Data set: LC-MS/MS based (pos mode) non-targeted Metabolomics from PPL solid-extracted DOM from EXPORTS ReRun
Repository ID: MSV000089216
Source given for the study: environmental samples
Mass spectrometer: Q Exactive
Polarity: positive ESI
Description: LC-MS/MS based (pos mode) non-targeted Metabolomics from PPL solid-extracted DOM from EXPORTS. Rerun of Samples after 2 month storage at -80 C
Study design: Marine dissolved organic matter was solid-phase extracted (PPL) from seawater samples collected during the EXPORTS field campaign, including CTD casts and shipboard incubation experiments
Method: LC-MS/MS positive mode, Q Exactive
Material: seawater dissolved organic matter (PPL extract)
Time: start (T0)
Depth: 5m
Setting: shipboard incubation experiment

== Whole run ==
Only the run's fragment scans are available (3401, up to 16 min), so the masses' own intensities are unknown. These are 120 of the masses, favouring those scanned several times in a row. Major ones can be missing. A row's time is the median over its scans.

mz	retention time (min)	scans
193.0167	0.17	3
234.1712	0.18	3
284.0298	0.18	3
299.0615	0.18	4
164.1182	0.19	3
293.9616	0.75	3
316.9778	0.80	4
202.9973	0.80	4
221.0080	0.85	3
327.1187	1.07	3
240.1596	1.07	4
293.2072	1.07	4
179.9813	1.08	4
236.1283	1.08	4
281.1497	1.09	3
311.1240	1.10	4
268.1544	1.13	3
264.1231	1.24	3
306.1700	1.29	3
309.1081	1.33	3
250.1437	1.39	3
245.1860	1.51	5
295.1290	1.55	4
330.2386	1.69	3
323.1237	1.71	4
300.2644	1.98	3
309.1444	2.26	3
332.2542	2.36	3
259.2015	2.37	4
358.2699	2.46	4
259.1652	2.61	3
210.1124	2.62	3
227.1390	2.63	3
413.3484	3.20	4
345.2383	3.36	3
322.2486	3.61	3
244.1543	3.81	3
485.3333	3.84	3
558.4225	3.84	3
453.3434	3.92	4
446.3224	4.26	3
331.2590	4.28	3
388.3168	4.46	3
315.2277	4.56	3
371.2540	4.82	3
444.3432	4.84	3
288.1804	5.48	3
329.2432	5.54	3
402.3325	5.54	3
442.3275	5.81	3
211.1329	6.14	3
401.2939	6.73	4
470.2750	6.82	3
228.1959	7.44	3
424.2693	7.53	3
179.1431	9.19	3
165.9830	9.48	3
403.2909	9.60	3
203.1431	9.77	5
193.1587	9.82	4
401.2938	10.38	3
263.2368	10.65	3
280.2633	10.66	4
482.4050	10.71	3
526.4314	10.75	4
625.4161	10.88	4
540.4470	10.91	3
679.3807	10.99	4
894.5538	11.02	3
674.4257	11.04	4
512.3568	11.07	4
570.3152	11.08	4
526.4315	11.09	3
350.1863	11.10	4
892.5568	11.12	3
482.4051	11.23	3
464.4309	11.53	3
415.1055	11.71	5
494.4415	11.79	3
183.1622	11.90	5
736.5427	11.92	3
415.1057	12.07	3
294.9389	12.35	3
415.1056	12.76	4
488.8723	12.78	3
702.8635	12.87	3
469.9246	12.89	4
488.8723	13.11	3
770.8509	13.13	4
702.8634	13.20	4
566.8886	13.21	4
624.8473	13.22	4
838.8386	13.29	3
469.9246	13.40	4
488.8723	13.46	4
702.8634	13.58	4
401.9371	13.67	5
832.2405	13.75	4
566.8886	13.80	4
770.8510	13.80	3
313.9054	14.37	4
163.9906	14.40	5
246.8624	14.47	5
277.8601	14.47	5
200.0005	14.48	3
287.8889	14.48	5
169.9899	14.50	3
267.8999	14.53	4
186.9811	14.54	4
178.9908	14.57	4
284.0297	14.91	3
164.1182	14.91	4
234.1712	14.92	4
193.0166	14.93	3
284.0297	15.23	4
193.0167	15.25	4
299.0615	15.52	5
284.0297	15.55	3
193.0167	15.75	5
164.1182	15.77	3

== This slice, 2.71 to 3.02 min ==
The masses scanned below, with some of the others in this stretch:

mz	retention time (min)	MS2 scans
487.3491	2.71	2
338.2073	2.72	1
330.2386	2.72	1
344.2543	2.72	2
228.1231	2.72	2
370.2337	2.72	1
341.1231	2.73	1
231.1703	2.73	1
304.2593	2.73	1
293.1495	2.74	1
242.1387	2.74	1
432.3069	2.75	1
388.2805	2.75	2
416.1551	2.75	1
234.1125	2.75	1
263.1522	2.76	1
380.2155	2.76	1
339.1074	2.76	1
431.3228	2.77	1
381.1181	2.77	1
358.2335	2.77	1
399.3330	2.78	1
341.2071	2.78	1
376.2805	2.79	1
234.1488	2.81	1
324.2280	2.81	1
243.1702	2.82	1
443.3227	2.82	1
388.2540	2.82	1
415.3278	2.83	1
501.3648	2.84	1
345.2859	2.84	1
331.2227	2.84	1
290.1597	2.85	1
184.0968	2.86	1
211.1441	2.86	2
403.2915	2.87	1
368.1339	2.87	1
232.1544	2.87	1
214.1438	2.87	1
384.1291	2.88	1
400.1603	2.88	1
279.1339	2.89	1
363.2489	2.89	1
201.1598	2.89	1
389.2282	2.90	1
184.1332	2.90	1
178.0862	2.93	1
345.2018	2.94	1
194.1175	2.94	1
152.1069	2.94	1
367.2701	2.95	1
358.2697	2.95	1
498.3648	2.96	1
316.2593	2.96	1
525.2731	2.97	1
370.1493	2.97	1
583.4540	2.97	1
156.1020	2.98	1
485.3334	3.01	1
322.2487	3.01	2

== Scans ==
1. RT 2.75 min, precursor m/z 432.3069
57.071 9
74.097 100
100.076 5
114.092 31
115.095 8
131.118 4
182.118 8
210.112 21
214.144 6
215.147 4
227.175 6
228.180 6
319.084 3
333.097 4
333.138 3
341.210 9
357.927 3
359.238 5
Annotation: Tentative formulas, best first: C21H42N3O6+, score 0.28. Low-mass fragments fit 114.092 C6H12NO+, 100.076 C5H10NO+, 74.097 C4H12N+, 57.071 C4H9+.

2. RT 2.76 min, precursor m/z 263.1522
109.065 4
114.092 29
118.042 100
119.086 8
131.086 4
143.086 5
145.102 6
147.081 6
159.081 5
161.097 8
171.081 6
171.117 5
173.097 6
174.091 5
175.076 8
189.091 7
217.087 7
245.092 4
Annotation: Low-mass fragments fit 171.117 C13H15+, 145.102 C11H13+, 119.086 C9H11+, 114.092 C6H12NO+.

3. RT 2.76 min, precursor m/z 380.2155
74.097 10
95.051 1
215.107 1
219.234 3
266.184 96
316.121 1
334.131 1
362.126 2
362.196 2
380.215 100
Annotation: Ion C17H31N3NaO5+, likely [M+Na]+ of C17H31N3O5; structure open. This ion alone may not settle the call.
Peaks:
  m/z 74.097 C4H12N+
  m/z 266.184 C12H25N3NaO2+
  m/z 380.215 precursor

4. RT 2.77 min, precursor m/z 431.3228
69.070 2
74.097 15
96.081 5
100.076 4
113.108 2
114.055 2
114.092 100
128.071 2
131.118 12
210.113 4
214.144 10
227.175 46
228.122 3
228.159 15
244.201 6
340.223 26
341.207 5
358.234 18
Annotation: Tentative formulas, best first: C21H43N4O5+, score 0.31. Low-mass fragments fit 131.118 C6H15N2O+, 114.092 C6H12NO+, 74.097 C4H12N+.

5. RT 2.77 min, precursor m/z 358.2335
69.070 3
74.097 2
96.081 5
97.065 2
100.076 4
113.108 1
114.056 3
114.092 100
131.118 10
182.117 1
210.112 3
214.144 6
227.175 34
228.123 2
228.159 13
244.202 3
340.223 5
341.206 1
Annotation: Appears at about the same time as scan 3, and together they fit one molecule, C17H31N3O5, as [M+Na]+ there and [M+H]+ here. So this ion is probably C17H32N3O5+.
Candidates for C17H31N3O5 [M+H]+, with the chance of each:
  0.16 NC(=O)CCCCCNC(=O)CCCCCNC(=O)CCCC(=O)O (in silico)
  0.84 something else
Peaks:
  m/z 96.081 C6H10N+
  m/z 100.076 C5H10NO+
  m/z 114.092 C6H12NO+
  m/z 131.118 C6H15N2O+
  m/z 214.144 C11H20NO3+
  m/z 227.175 C12H23N2O2+
  m/z 228.159 C12H22NO3+

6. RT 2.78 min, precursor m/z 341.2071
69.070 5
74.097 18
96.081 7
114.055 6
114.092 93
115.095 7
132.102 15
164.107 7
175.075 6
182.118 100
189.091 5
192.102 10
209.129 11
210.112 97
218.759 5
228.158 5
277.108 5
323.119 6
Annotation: Ion C17H29N2O5+, likely [M+H]+ of C17H28N2O5; structure open.
Peaks:
  m/z 69.070 C5H9+
  m/z 74.097 C4H12N+
  m/z 96.081 C6H10N+
  m/z 114.055 C5H8NO2+
  m/z 114.092 C6H12NO+
  m/z 132.102 C6H14NO2+
  m/z 164.107 C10H14NO+
  m/z 182.118 C10H16NO2+
  m/z 192.102 C11H14NO2+
  m/z 209.129 C11H17N2O2+
  m/z 210.112 C11H16NO3+

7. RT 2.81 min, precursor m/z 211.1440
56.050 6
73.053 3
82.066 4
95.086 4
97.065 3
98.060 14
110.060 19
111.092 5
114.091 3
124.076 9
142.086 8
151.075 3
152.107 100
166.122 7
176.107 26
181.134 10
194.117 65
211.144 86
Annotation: Ion formula C11H19N2O2+; adduct and structure open.
Peaks:
  m/z 56.050 C3H6N+
  m/z 82.066 C5H8N+
  m/z 98.060 C5H8NO+
  m/z 110.060 C6H8NO+
  m/z 111.092 C6H11N2+
  m/z 124.076 C7H10NO+ (C4H9NO lost)
  m/z 142.086 C7H12NO2+ (C4H7N lost)
  m/z 152.107 C9H14NO+ (C2H5NO lost)
  m/z 166.122 C10H16NO+ (CH3NO lost)
  m/z 176.107 C11H14NO+ (H2O + NH3 lost)
  m/z 181.134 C10H17N2O+ (CH2O lost)
  m/z 194.117 C11H16NO2+ (NH3 lost)
  m/z 211.144 precursor

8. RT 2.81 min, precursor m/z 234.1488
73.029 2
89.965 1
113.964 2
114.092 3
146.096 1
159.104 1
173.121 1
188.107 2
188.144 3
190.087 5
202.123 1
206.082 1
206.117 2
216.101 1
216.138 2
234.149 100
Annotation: Ion formula C14H20NO2+; adduct and structure open.
Peaks:
  m/z 73.029 C3H5O2+
  m/z 114.092 C6H12NO+
  m/z 146.096 C10H12N+ (C4H8O2 lost)
  m/z 159.104 C11H13N+•
  m/z 173.121 C12H15N+•
  m/z 188.107 C12H14NO+ (C2H6O lost)
  m/z 188.144 C13H18N+ (CH2O2 lost)
  m/z 190.087 C11H12NO2+ (C3H8 lost)
  m/z 202.123 C13H16NO+ (CH4O lost)
  m/z 206.117 C12H16NO2+ (C2H4 lost)
  m/z 216.138 C14H18NO+ (H2O lost)
  m/z 234.149 precursor

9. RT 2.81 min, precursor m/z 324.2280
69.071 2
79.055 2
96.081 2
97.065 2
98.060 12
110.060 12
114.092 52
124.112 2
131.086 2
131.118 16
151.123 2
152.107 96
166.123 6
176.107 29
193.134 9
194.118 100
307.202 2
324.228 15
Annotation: Ion formula C17H30N3O3+; adduct and structure open.
Peaks:
  m/z 98.060 C5H8NO+
  m/z 110.060 C6H8NO+
  m/z 114.092 C6H12NO+
  m/z 131.118 C6H15N2O+
  m/z 152.107 C9H14NO+
  m/z 166.123 C10H16NO+
  m/z 176.107 C11H14NO+
  m/z 193.134 C11H17N2O+
  m/z 194.118 C11H16NO2+
  m/z 324.228 precursor

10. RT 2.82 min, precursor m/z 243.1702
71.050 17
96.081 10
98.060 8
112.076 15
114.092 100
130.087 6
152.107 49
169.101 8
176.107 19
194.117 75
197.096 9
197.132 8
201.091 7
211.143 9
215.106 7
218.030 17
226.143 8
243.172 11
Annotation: Ion formula C12H23N2O3+; adduct and structure open.
Peaks:
  m/z 71.050 C4H7O+
  m/z 96.081 C6H10N+
  m/z 98.060 C5H8NO+
  m/z 112.076 C6H10NO+
  m/z 114.092 C6H12NO+
  m/z 130.087 C6H12NO2+
  m/z 152.107 C9H14NO+ (C3H9NO2 lost)
  m/z 176.107 C11H14NO+
  m/z 194.117 C11H16NO2+
  m/z 226.143 C12H20NO3+ (NH3 lost)
  m/z 243.172 precursor

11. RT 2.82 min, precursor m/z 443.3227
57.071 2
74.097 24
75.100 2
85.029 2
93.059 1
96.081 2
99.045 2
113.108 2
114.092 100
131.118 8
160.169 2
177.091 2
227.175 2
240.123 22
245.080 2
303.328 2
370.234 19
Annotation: Tentative formulas, best first: C22H43N4O5+, score 0.69. The first would be C22H42N4O5 as [M+H]+. If C22H43N4O5+: fragment formulas: 370.234 C18H32N3O5+, 240.123 C12H18NO4+, 131.118 C6H15N2O+, 114.092 C6H12NO+, 74.097 C4H12N+.

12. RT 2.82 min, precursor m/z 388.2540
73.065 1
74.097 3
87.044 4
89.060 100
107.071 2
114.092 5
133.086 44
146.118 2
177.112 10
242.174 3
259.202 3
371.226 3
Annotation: [M+NH4]+ of C16H34O9: Octaethylene glycol, OCCOCCOCCOCCOCCOCCOCCOCCO.
Candidates for C16H34O9 [M+NH4]+, with the chance of each:
  0.91 Octaethylene glycol, OCCOCCOCCOCCOCCOCCOCCOCCO
  0.09 something else
Peaks:
  m/z 89.060 C4H9O2+
  m/z 133.086 C6H13O3+
  m/z 177.112 C8H17O4+

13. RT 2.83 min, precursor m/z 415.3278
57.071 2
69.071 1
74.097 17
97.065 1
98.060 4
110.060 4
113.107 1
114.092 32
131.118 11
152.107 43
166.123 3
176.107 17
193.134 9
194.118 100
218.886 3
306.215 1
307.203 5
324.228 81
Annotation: Low-mass fragments fit 152.107 C9H14NO+, 131.118 C6H15N2O+, 114.092 C6H12NO+, 74.097 C4H12N+.

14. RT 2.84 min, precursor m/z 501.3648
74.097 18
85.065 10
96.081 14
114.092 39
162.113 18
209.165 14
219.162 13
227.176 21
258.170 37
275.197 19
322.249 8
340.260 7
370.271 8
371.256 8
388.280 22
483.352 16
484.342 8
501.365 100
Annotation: Ion C25H49N4O6+, likely [M+H]+ of C25H48N4O6; structure open.
Peaks:
  m/z 74.097 C4H12N+
  m/z 85.065 C5H9O+
  m/z 96.081 C6H10N+
  m/z 114.092 C6H12NO+
  m/z 162.113 C7H16NO3+
  m/z 209.165 C12H21N2O+
  m/z 219.162 C14H21NO+•
  m/z 227.176 C12H23N2O2+
  m/z 275.197 C13H27N2O4+
  m/z 322.249 C18H32N3O2+
  m/z 340.260 C18H34N3O3+
  m/z 370.271 C19H36N3O4+
  m/z 371.256 C19H35N2O5+
  m/z 388.280 C19H38N3O5+
  m/z 501.365 precursor

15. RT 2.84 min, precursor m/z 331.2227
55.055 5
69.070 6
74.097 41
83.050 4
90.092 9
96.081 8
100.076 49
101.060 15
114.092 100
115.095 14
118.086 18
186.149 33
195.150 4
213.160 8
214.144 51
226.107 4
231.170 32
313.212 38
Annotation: Ion C16H31N2O5+, likely [M+H]+ of C16H30N2O5; structure open.
Peaks:
  m/z 55.055 C4H7+
  m/z 69.070 C5H9+
  m/z 74.097 C4H12N+
  m/z 83.050 C5H7O+
  m/z 90.092 C4H12NO+
  m/z 96.081 C6H10N+
  m/z 100.076 C5H10NO+
  m/z 101.060 C5H9O2+
  m/z 114.092 C6H12NO+
  m/z 118.086 C5H12NO2+
  m/z 186.149 C10H20NO2+
  m/z 213.160 C11H21N2O2+
  m/z 214.144 C11H20NO3+
  m/z 231.170 C11H23N2O3+
  m/z 313.212 C16H29N2O4+ (H2O lost)

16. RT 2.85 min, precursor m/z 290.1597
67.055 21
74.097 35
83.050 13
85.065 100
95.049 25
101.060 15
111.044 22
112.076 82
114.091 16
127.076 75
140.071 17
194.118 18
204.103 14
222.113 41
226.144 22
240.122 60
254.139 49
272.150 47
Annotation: Ion formula C13H24NO6+; adduct and structure open.
Peaks:
  m/z 67.055 C5H7+
  m/z 74.097 C4H12N+
  m/z 83.050 C5H7O+
  m/z 85.065 C5H9O+
  m/z 95.049 C6H7O+
  m/z 101.060 C5H9O2+
  m/z 111.044 C6H7O2+
  m/z 112.076 C6H10NO+
  m/z 114.091 C6H12NO+
  m/z 127.076 C7H11O2+
  m/z 140.071 C7H10NO2+
  m/z 194.118 C11H16NO2+
  m/z 204.103 C12H14NO2+
  m/z 222.113 C12H16NO3+
  m/z 226.144 C12H20NO3+ (CH2O2 + H2O lost)
  m/z 254.139 C13H20NO4+ (2 H2O lost)
  m/z 272.150 C13H22NO5+ (H2O lost)

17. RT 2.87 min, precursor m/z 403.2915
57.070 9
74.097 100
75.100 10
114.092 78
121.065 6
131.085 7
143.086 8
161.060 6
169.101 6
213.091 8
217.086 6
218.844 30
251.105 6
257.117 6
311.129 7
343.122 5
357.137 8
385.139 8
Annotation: Tentative composition C19H39N4O5+. This ion alone may not settle the call.
Peaks:
  m/z 57.070 C4H9+
  m/z 74.097 C4H12N+
  m/z 114.092 C6H12NO+
  m/z 121.065 C8H9O+
  m/z 131.085 C10H11+
  m/z 143.086 C11H11+
  m/z 161.060 C10H9O2+
  m/z 213.091 C14H13O2+
  m/z 217.086 C13H13O3+

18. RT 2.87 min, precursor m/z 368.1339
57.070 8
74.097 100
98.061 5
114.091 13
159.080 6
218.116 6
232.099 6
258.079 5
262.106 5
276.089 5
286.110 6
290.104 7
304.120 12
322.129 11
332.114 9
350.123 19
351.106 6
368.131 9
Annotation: Ion formula C17H22NO8+; adduct and structure open.
Peaks:
  m/z 57.070 C4H9+
  m/z 74.097 C4H12N+
  m/z 98.061 C5H8NO+
  m/z 114.091 C6H12NO+
  m/z 159.080 C11H11O+
  m/z 290.104 C15H16NO5+ (C2H6O3 lost)
  m/z 322.129 C16H20NO6+ (CH2O2 lost)
  m/z 332.114 C17H18NO6+ (2 H2O lost)
  m/z 368.131 precursor

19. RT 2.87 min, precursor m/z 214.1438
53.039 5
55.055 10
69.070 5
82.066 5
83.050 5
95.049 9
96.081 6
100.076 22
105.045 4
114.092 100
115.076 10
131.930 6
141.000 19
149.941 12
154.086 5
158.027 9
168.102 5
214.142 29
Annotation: Ion formula C11H20NO3+; adduct and structure open.
Peaks:
  m/z 53.039 C4H5+
  m/z 55.055 C4H7+
  m/z 69.070 C5H9+
  m/z 82.066 C5H8N+
  m/z 83.050 C5H7O+
  m/z 95.049 C6H7O+
  m/z 96.081 C6H10N+
  m/z 100.076 C5H10NO+
  m/z 114.092 C6H12NO+
  m/z 115.076 C6H11O2+ (C5H9NO lost)
  m/z 154.086 C8H12NO2+ (C3H8O lost)
  m/z 168.102 C9H14NO2+ (C2H6O lost)
  m/z 214.142 precursor

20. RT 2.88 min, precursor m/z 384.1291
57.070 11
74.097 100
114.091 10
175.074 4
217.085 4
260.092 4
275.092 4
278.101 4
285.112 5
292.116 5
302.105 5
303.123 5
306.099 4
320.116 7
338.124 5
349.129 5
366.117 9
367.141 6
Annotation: Formula C17H21NO9 ([M+H]+), rings plus double bonds: 8. No structure assigned.
Peaks:
  m/z 57.070 C4H9+
  m/z 74.097 C4H12N+
  m/z 114.091 C6H12NO+
  m/z 260.092 C14H14NO4+
  m/z 338.124 C16H20NO7+ (CH2O2 lost)

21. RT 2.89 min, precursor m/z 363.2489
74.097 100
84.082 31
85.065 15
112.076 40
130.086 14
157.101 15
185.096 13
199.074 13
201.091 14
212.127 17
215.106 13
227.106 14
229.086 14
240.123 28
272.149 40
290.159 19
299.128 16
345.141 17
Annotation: Low-mass fragments fit 157.101 C12H13+, 112.076 C6H10NO+, 85.065 C5H9O+, 84.082 C5H10N+, 74.097 C4H12N+. Often a marker: 84.082 (lysine or pipecolate immonium); isomers are possible.

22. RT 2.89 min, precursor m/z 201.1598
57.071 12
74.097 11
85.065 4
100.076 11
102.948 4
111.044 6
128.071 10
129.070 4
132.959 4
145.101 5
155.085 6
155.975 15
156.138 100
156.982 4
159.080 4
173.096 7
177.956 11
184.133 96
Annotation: Ion C10H21N2O2+, likely [M+H]+ of C10H20N2O2; structure open.
Candidates for C10H20N2O2 [M+H]+, with the chance of each:
  0.27 N'-butylhexanediamide, CCCCNC(=O)CCCCC(N)=O
  0.73 something else
Peaks:
  m/z 57.071 C4H9+
  m/z 74.097 C4H12N+
  m/z 100.076 C5H10NO+
  m/z 128.071 C6H10NO2+ (C4H11N lost)
  m/z 156.138 C9H18NO+ (CH3NO lost)
  m/z 184.133 C10H18NO2+ (NH3 lost)

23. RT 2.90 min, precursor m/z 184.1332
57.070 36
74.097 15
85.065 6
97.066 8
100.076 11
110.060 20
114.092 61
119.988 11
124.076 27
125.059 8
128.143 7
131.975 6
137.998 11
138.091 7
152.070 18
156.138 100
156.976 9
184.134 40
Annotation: Appears at about the same time as scan 22, and the two masses fit one molecule, C10H20N2O2, as [M+H]+ there and [M+H-NH3]+ here. That would make the ion C10H18NO2+.
Peaks:
  m/z 57.070 C4H9+
  m/z 74.097 C4H12N+
  m/z 85.065 C5H9O+ (C5H9NO lost)
  m/z 97.066 C6H9O+ (C4H9NO lost)
  m/z 100.076 C5H10NO+ (C5H8O lost)
  m/z 110.060 C6H8NO+ (C4H10O lost)
  m/z 114.092 C6H12NO+ (C4H6O lost)
  m/z 124.076 C7H10NO+ (C3H8O lost)
  m/z 125.059 C7H9O2+ (C3H9N lost)
  m/z 128.143 C8H18N+ (C2O2 lost)
  m/z 138.091 C8H12NO+ (C2H6O lost)
  m/z 156.138 C9H18NO+ (CO lost)
  m/z 184.134 precursor

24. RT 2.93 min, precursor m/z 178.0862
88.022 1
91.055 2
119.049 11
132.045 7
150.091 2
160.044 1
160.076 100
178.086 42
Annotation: Ion formula C10H12NO2+; adduct and structure open.
Candidates for C10H11NO2 [M+H]+, with the chance of each:
  0.06 2-oxo-N-(p-tolyl)propanamide, CC(=O)C(=O)Nc1ccc(C)cc1
  0.05 5-Hydroxytryptophol, OCCc1c[nH]c2ccc(O)cc12
  0.89 something else
Peaks:
  m/z 119.049 C8H7O+ (C2H5NO lost)
  m/z 132.045 C8H6NO+ (C2H6O lost)
  m/z 160.076 C10H10NO+ (H2O lost)
  m/z 178.086 precursor

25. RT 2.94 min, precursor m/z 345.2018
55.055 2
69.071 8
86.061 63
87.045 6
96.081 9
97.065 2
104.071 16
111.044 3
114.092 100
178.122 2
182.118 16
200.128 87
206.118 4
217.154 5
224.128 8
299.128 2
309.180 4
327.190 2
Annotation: Ion C16H29N2O6+, likely [M+H]+ of C16H28N2O6; structure open.
Candidates for C16H28N2O6 [M+H]+, with the chance of each:
  0.17 O=C(O)CCCCC(=O)NCCCCCC(=O)NCCCC(=O)O (in silico)
  0.83 something else
Peaks:
  m/z 69.071 C5H9+
  m/z 86.061 C4H8NO+
  m/z 87.045 C4H7O2+
  m/z 96.081 C6H10N+
  m/z 104.071 C4H10NO2+
  m/z 114.092 C6H12NO+
  m/z 182.118 C10H16NO2+
  m/z 200.128 C10H18NO3+
  m/z 217.154 C10H21N2O3+
  m/z 224.128 C12H18NO3+

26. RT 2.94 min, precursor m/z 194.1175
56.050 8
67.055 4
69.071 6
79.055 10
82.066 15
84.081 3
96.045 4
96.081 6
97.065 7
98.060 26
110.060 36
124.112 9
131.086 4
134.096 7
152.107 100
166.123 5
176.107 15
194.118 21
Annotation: Ion formula C11H16NO2+; adduct and structure open.
Peaks:
  m/z 56.050 C3H6N+
  m/z 67.055 C5H7+
  m/z 69.071 C5H9+
  m/z 79.055 C6H7+
  m/z 82.066 C5H8N+
  m/z 96.045 C5H6NO+ (C6H10O lost)
  m/z 96.081 C6H10N+ (C5H6O2 lost)
  m/z 97.065 C6H9O+ (C5H7NO lost)
  m/z 98.060 C5H8NO+ (C6H8O lost)
  m/z 110.060 C6H8NO+ (C5H8O lost)
  m/z 124.112 C8H14N+ (C3H2O2 lost)
  m/z 134.096 C9H12N+ (C2H4O2 lost)
  m/z 152.107 C9H14NO+ (C2H2O lost)
  m/z 166.123 C10H16NO+ (CO lost)
  m/z 176.107 C11H14NO+ (H2O lost)
  m/z 194.118 precursor

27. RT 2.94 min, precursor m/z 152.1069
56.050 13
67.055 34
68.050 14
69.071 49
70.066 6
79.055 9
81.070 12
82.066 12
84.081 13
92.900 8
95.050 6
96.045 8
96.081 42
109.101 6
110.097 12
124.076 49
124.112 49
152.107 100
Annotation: Ion formula C9H14NO+; adduct and structure open.
Peaks:
  m/z 56.050 C3H6N+ (C6H8O lost)
  m/z 67.055 C5H7+ (C4H7NO lost)
  m/z 68.050 C4H6N+ (C5H8O lost)
  m/z 69.071 C5H9+ (C4H5NO lost)
  m/z 70.066 C4H8N+ (C5H6O lost)
  m/z 79.055 C6H7+ (C3H7NO lost)
  m/z 81.070 C6H9+ (C3H5NO lost)
  m/z 82.066 C5H8N+ (C4H6O lost)
  m/z 84.081 C5H10N+ (C4H4O lost)
  m/z 95.050 C6H7O+ (C3H7N lost)
  m/z 96.045 C5H6NO+ (C4H8 lost)
  m/z 96.081 C6H10N+ (C3H4O lost)
  m/z 109.101 C8H13+ (HNCO lost)
  m/z 110.097 C7H12N+ (C2H2O lost)
  m/z 124.076 C7H10NO+ (C2H4 lost)
  m/z 124.112 C8H14N+ (CO lost)
  m/z 152.107 precursor

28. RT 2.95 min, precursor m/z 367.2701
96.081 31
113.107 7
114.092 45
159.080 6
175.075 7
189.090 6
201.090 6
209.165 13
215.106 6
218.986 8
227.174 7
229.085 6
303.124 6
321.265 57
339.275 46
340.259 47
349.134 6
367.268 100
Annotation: Losses from the precursor: HCN to 340.259, CO to 339.275, CH2O2 to 321.265. Low-mass fragments fit 114.092 C6H12NO+, 113.107 C6H13N2+, 96.081 C6H10N+.

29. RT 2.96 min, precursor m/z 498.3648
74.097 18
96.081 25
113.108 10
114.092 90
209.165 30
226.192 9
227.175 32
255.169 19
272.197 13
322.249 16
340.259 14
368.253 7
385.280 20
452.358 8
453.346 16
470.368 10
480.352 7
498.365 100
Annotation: Tentative composition C25H48N5O5+.
Peaks:
  m/z 74.097 C4H12N+
  m/z 96.081 C6H10N+
  m/z 113.108 C6H13N2+
  m/z 114.092 C6H12NO+
  m/z 209.165 C12H21N2O+
  m/z 226.192 C12H24N3O+
  m/z 227.175 C12H23N2O2+
  m/z 255.169 C11H21N5O2+•
  m/z 272.197 C13H26N3O3+
  m/z 453.346 C24H45N4O4+ (CH3NO lost)
  m/z 498.365 precursor

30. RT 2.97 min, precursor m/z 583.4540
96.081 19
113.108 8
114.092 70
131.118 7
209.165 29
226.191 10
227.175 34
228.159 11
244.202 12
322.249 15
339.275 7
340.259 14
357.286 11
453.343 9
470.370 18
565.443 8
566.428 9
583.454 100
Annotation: Ion C30H59N6O5+, likely [M+H]+ of C30H58N6O5; structure open.
Peaks:
  m/z 96.081 C6H10N+
  m/z 113.108 C6H13N2+
  m/z 114.092 C6H12NO+
  m/z 131.118 C6H15N2O+
  m/z 209.165 C12H21N2O+
  m/z 226.191 C12H24N3O+
  m/z 227.175 C12H23N2O2+
  m/z 322.249 C16H30N6O+•
  m/z 340.259 C16H32N6O2+•
  m/z 453.343 C24H45N4O4+
  m/z 470.370 C24H48N5O4+
  m/z 565.443 C30H57N6O4+ (H2O lost)
  m/z 566.428 C30H56N5O5+ (NH3 lost)
  m/z 583.454 precursor

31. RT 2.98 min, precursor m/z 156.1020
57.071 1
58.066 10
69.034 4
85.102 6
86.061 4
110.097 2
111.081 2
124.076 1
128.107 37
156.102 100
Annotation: Ion C8H14NO2+, likely [M+H]+ of C8H13NO2; structure open.
Candidates for C8H13NO2 [M+H]+, with the chance of each:
  0.12 3,3,4,4-tetramethylpyrrolidine-2,5-dione, CC1(C)C(=O)NC(=O)C1(C)C
  0.03 3-methyl-4-propan-2-ylpyrrolidine-2,5-dione, CC(C)C1C(=O)NC(=O)C1C
  0.85 something else
Peaks:
  m/z 58.066 C3H8N+ (C5H6O2 lost)
  m/z 69.034 C4H5O+ (C4H9NO lost)
  m/z 85.102 C6H13+ (C2HNO2 lost)
  m/z 86.061 C4H8NO+ (C4H6O lost)
  m/z 110.097 C7H12N+ (CH2O2 lost)
  m/z 111.081 C7H11O+ (CH3NO lost)
  m/z 128.107 C7H14NO+ (CO lost)
  m/z 156.102 precursor

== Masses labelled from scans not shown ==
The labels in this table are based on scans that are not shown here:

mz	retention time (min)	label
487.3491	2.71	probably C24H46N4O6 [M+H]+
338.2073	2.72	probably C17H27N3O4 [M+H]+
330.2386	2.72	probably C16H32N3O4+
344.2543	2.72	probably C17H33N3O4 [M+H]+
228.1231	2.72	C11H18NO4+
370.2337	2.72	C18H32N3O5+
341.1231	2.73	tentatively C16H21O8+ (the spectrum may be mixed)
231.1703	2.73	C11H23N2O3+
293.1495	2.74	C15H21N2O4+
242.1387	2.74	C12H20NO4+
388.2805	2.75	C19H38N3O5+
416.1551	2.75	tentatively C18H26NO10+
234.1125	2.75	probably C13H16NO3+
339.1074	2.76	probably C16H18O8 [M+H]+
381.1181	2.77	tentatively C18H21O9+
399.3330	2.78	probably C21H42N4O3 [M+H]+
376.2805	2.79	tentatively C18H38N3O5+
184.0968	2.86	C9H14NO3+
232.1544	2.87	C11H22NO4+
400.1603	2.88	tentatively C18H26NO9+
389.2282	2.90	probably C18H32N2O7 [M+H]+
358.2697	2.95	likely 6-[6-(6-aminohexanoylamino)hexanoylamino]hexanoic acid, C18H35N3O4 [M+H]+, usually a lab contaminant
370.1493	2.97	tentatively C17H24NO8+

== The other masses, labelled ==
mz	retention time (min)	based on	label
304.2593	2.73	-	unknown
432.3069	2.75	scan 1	unknown
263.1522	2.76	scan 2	unknown
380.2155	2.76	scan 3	probably C17H31N3O5 [M+Na]+
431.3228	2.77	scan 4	unknown
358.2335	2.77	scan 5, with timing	probably [M+NH4]+ of the molecule that gives 341.2071 (C17H28N2O5)
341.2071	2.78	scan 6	probably C17H28N2O5 [M+H]+
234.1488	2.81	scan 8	C14H20NO2+
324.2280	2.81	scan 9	C17H30N3O3+
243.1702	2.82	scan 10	C12H23N2O3+
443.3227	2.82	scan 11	unknown
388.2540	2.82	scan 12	Octaethylene glycol, C16H34O9 [M+NH4]+, usually a lab contaminant
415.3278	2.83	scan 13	unknown
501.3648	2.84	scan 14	probably C25H48N4O6 [M+H]+
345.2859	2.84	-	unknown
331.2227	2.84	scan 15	probably C16H30N2O5 [M+H]+
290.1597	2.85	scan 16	C13H24NO6+
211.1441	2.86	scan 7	C11H19N2O2+
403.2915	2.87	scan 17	tentatively C19H39N4O5+
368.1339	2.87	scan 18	C17H22NO8+
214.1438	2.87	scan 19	C11H20NO3+
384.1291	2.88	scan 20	probably C17H21NO9 [M+H]+
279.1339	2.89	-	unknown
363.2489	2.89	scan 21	unknown
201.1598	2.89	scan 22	probably C10H20N2O2 [M+H]+
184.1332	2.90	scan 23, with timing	probably [M+H-NH3]+ of the molecule that gives 201.1598 (C10H20N2O2)
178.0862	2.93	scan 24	C10H12NO2+
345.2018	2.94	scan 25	probably C16H28N2O6 [M+H]+
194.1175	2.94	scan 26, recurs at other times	C11H16NO2+ (perhaps background, or a peak's tail)
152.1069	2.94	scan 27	C9H14NO+
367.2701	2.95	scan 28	unknown
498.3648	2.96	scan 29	tentatively C25H48N5O5+
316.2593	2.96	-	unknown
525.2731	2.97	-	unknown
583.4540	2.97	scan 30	probably C30H58N6O5 [M+H]+
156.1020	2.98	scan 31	probably C8H13NO2 [M+H]+
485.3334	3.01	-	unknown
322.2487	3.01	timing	probably [M+H-2H2O]+ of the molecule that gives 358.2697 (C18H35N3O4), usually a lab contaminant

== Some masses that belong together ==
- At 2.78 min, 2 masses probably come from one molecule, C17H28N2O5: 341.2071 [M+H]+ and 358.2335 [M+NH4]+.
- At 2.89 min, 2 masses probably come from one molecule, C10H20N2O2: 201.1598 [M+H]+ and 184.1332 [M+H-NH3]+.
- At 2.95 min, 2 masses probably come from one molecule, likely 6-[6-(6-aminohexanoylamino)hexanoylamino]hexanoic acid (C18H35N3O4), usually a lab contaminant: 358.2697 [M+H]+ and 322.2487 [M+H-2H2O]+.